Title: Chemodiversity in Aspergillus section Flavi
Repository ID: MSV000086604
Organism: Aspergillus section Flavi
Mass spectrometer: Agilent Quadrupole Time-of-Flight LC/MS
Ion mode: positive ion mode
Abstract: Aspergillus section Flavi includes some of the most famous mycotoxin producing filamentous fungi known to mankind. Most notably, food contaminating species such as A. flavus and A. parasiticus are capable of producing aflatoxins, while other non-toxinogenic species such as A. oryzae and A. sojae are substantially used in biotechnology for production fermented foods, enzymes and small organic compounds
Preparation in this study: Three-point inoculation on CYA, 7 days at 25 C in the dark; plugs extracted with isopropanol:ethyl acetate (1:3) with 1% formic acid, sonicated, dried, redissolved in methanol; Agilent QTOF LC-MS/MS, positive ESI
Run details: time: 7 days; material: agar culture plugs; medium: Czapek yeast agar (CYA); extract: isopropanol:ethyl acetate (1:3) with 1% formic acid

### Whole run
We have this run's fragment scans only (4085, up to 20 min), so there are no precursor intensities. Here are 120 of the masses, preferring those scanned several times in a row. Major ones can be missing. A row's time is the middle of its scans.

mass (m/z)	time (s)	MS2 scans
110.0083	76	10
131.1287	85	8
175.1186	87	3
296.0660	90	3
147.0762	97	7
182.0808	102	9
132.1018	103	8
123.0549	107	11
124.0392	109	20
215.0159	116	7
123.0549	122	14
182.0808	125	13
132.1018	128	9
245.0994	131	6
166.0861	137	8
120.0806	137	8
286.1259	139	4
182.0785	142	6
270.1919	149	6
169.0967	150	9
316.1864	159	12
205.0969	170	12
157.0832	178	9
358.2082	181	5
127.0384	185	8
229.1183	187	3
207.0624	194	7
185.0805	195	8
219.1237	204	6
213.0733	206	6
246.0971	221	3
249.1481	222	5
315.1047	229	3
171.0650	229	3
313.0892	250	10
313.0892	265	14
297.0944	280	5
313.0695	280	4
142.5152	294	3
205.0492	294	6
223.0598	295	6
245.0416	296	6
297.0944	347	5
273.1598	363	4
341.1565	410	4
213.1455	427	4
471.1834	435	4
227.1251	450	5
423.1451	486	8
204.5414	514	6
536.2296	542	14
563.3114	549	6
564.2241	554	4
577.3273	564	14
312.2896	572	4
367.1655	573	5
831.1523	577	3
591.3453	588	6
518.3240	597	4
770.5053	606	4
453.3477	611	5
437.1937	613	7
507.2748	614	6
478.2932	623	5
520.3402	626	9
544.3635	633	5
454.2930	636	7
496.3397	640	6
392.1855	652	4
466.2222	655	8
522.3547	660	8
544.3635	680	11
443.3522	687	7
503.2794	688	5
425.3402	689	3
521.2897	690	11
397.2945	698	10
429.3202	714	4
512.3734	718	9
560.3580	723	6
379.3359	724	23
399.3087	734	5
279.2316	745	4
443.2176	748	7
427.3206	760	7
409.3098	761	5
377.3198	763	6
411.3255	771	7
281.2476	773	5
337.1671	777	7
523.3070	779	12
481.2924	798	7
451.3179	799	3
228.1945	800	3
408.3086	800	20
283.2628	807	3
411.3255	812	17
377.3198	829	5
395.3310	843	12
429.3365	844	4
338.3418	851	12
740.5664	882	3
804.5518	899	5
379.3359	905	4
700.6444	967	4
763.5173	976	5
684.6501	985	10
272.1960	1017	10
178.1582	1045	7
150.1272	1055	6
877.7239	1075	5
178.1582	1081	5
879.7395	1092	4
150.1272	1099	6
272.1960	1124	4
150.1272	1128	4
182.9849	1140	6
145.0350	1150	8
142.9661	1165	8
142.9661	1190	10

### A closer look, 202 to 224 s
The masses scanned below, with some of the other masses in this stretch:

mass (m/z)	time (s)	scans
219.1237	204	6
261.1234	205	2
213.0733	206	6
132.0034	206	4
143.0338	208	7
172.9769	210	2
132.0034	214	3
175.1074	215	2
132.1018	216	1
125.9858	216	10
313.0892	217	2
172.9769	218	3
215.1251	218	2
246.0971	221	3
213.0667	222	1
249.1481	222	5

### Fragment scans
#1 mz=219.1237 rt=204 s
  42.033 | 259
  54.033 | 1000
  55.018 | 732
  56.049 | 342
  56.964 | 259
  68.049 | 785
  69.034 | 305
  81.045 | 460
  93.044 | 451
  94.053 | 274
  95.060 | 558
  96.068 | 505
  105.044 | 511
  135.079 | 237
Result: Ion formula probably C11H15N4O+.

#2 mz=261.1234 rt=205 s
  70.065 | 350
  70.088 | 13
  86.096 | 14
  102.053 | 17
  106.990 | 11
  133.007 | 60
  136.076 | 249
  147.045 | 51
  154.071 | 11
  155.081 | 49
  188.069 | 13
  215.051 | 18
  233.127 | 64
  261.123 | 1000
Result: Fragments: 136.076 C8H10NO+, 70.065 C4H8N+. cyclo(tyrosyl-prolyl), O=C1NC(Cc2ccc(O)cc2)C(=O)N2CCCC12 or a close isomer (C14H16N2O3, [M+H]+). Likely class: Carboxylic acids and derivatives.

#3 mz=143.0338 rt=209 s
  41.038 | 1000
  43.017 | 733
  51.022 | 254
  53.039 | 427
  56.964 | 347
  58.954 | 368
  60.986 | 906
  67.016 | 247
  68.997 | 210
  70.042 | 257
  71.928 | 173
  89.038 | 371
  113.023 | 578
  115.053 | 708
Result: Fragments: 43.017 C2H3O+, 41.038 C3H5+. Ion formula C6H7O4+; adduct and structure open.

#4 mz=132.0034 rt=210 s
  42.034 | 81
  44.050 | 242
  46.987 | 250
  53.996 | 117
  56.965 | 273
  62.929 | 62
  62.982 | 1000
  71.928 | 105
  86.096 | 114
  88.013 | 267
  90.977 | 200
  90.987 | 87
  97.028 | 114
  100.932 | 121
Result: Probably not a sample metabolite as such: salt cluster ion, C3H4NO2Na2+.

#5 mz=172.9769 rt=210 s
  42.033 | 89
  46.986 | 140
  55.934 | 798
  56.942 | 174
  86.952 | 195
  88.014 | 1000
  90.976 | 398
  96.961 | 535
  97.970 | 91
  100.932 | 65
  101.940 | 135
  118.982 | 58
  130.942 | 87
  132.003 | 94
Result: Likely inorganic or metal-containing ion.

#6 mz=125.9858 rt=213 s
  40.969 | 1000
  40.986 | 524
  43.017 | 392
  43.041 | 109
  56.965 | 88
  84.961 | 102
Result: Likely inorganic or metal-containing ion.

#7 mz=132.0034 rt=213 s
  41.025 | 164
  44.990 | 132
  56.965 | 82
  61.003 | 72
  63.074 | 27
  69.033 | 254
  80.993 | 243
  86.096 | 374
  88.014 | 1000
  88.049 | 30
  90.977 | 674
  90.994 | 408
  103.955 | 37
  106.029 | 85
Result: Probably not a sample metabolite as such: salt cluster ion, C3H4NO2Na2+. This scan alone may not settle the call.

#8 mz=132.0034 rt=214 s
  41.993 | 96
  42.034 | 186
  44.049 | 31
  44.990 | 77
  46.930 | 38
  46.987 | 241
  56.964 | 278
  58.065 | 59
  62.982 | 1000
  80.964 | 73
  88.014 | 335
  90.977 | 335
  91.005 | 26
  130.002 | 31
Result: Likely inorganic or metal-containing ion.

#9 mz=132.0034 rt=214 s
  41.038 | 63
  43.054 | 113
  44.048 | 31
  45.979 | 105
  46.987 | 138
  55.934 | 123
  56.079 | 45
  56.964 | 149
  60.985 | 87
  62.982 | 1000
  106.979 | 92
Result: Likely inorganic or metal-containing ion.

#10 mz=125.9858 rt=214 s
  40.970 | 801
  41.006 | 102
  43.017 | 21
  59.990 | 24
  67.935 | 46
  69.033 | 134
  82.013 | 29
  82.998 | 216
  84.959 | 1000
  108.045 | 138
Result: Likely inorganic or metal-containing ion.

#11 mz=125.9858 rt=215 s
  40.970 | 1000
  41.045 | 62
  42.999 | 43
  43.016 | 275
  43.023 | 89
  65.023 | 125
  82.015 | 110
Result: Likely inorganic or metal-containing ion.

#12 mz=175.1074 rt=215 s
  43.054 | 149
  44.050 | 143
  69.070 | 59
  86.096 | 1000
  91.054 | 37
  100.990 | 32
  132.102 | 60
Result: Assigned ions: 86.096 C5H12N+, 43.054 C3H7+. Ion C7H15N2O3+, likely [M+H]+ of C7H14N2O3; structure open. Likely class: Carboxylic acids and derivatives.
Ranked candidates for C7H14N2O3 [M+H]+: CC(C)CC(NC(N)=O)C(=O)O, p=0.26; CC(C)CC(N)C(=O)NC(=O)O (in silico), p=0.05; not listed, p=0.69

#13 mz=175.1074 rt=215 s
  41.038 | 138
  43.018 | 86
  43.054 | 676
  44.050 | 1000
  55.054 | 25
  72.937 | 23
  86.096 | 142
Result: Assigned ions: 86.096 C5H12N+, 44.050 C2H6N+, 43.054 C3H7+, 43.018 C2H3O+, 41.038 C3H5+. Ion C7H15N2O3+, likely [M+H]+ of C7H14N2O3; structure open. Likely class: Carboxylic acids and derivatives.
Ranked candidates for C7H14N2O3 [M+H]+: CC(C)CC(NC(N)=O)C(=O)O, p=0.12; carbamoyl (2S)-2-amino-4-methylpentanoate, CC(C)CC(N)C(=O)OC(N)=O, p=0.06; not listed, p=0.82

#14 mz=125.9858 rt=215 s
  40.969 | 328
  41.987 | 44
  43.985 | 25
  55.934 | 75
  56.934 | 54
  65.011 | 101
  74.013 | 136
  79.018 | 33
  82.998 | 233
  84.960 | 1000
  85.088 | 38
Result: Likely inorganic or metal-containing ion.

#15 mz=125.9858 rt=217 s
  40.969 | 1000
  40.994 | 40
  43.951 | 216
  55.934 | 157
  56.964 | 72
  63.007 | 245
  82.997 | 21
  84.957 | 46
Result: Likely inorganic or metal-containing ion.

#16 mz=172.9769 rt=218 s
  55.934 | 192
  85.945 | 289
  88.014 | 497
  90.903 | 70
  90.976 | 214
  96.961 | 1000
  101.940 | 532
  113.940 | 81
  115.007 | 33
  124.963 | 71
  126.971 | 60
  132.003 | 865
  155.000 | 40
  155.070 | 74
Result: Likely inorganic or metal-containing ion.

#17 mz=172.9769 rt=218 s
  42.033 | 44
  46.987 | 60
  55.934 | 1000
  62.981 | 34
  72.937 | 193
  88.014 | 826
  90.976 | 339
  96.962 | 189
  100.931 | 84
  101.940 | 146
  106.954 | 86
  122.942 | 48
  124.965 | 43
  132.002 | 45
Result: Likely inorganic or metal-containing ion.

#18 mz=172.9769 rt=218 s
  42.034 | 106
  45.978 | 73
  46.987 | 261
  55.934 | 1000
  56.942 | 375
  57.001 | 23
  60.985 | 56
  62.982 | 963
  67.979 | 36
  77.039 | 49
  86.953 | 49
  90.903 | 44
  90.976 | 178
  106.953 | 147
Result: Likely inorganic or metal-containing ion.

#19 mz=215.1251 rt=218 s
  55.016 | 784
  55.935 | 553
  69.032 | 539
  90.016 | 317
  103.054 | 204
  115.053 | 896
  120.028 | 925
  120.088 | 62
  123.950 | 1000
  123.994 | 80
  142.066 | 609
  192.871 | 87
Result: No confident match or formula.

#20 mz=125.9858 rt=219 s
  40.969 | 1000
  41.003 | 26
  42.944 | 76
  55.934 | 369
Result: Likely inorganic or metal-containing ion.

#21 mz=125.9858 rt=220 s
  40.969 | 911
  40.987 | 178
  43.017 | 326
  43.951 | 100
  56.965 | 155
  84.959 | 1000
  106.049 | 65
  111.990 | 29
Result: Likely inorganic or metal-containing ion.

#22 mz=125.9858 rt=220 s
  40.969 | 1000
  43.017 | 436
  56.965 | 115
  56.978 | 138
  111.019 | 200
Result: Likely inorganic or metal-containing ion.

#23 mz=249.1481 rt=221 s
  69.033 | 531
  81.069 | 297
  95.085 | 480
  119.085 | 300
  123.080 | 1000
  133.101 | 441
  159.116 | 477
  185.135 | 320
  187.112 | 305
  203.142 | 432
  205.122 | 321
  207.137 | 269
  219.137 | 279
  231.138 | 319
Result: Fragments: 159.116 C12H15+, 123.080 C8H11O+, 95.085 C7H11+, 69.033 C4H5O+. Ion formula C15H21O3+; adduct and structure open.

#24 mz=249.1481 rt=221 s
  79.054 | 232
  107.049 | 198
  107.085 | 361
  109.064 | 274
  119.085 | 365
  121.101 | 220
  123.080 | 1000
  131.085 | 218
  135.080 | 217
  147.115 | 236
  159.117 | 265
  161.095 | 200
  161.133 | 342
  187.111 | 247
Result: Ion C15H21O3+, likely [M+H]+ of C15H20O3; structure open.
Ranked candidates for C15H20O3 [M+H]+: Rupestonic acid, C=C(C(=O)O)C1CCC(C)C2CC(=O)C(C)=C2C1, p=0.07; CC1C(=CC=O)CC2OC3C(=O)C1(C)C2(C)C3C, p=0.05; CC1C(=O)C2OC3CC(=CC=O)C(C)C2(C)C31C, p=0.03; not listed, p=0.85

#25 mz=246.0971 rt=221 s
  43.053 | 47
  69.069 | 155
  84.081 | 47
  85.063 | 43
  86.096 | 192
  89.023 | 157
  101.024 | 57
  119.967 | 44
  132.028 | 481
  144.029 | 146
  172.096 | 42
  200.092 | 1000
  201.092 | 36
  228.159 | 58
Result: Ion C10H16NO6+, likely [M+H]+ of C10H15NO6; structure open. Likely class: Carboxylic acids and derivatives.
Ranked candidates for C10H15NO6 [M+H]+: CC(C)CC(NC(=O)C1OC1C(=O)O)C(=O)O, p=0.12; CCC(C)C(NC(=O)C1OC1C(=O)O)C(=O)O (in silico), p=0.09; not listed, p=0.79

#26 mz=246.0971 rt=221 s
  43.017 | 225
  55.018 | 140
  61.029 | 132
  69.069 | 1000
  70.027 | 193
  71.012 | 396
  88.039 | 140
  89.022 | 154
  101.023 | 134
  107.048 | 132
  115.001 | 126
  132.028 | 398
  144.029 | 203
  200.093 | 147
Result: Neutral losses: C8H13NO5 to 43.017. Ion C10H16NO6+, likely [M+H]+ of C10H15NO6; structure open. Likely class: Carboxylic acids and derivatives. This scan alone may not settle the call.
Ranked candidates for C10H15NO6 [M+H]+: CC(C)CC(NC(=O)C1OC1C(=O)O)C(=O)O, p=0.11; CCC(C)C(NC(=O)C1OC1C(=O)O)C(=O)O (in silico), p=0.08; not listed, p=0.81

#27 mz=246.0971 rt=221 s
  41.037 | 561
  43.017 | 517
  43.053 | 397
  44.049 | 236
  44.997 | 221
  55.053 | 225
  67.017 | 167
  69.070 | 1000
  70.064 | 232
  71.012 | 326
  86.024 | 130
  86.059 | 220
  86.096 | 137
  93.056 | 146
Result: Ion C10H16NO6+, likely [M+H]+ of C10H15NO6; structure open. Likely class: Carboxylic acids and derivatives. This scan alone may not settle the call.
Ranked candidates for C10H15NO6 [M+H]+: CC(C)CC(NC(=O)C1OC1C(=O)O)C(=O)O, p=0.11; CCC(C)C(NC(=O)C1OC1C(=O)O)C(=O)O (in silico), p=0.08; not listed, p=0.81

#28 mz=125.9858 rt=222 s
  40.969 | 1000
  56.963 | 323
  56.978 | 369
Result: Likely inorganic or metal-containing ion.

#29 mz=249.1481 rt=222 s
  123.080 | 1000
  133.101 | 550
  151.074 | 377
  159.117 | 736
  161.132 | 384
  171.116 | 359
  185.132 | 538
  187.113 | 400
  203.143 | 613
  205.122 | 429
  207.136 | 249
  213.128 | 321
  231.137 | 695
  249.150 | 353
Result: Assigned ions: 231.137 C15H19O2+, 203.143 C14H19O+, 185.132 C14H17+, 159.117 C12H15+, 133.101 C10H13+, 123.080 C8H11O+. Ion formula C15H21O3+; adduct and structure open.

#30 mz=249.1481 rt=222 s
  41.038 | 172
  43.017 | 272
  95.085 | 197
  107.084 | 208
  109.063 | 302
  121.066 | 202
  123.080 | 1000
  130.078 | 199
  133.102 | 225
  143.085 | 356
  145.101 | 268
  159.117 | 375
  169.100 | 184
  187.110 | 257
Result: Assigned product ions: 159.117 C12H15+, 123.080 C8H11O+. Ion formula C15H21O3+; adduct and structure open.

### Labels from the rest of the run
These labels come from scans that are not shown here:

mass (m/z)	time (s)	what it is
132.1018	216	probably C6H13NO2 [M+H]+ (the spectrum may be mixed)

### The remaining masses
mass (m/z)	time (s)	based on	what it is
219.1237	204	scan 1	tentatively C11H15N4O+
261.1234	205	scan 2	cyclo(tyrosyl-prolyl) or an isomer, C14H16N2O3 [M+H]+
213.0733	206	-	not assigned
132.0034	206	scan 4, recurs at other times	probably a salt cluster ion (perhaps background, or a peak's tail)
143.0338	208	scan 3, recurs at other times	C6H7O4+ (perhaps background, or a peak's tail)
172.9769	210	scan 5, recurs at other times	probably an inorganic or metal-containing ion (perhaps background, or a peak's tail)
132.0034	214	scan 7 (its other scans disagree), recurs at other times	probably a salt cluster ion (perhaps background, or a peak's tail)
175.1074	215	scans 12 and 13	probably C7H14N2O3 [M+H]+
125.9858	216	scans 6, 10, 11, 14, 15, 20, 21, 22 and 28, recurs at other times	probably an inorganic or metal-containing ion (perhaps background, or a peak's tail)
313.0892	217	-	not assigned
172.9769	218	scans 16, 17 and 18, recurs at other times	probably an inorganic or metal-containing ion (perhaps background, or a peak's tail)
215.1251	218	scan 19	not assigned
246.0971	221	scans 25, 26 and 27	probably C10H15NO6 [M+H]+
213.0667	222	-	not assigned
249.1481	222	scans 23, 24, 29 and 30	probably C15H20O3 [M+H]+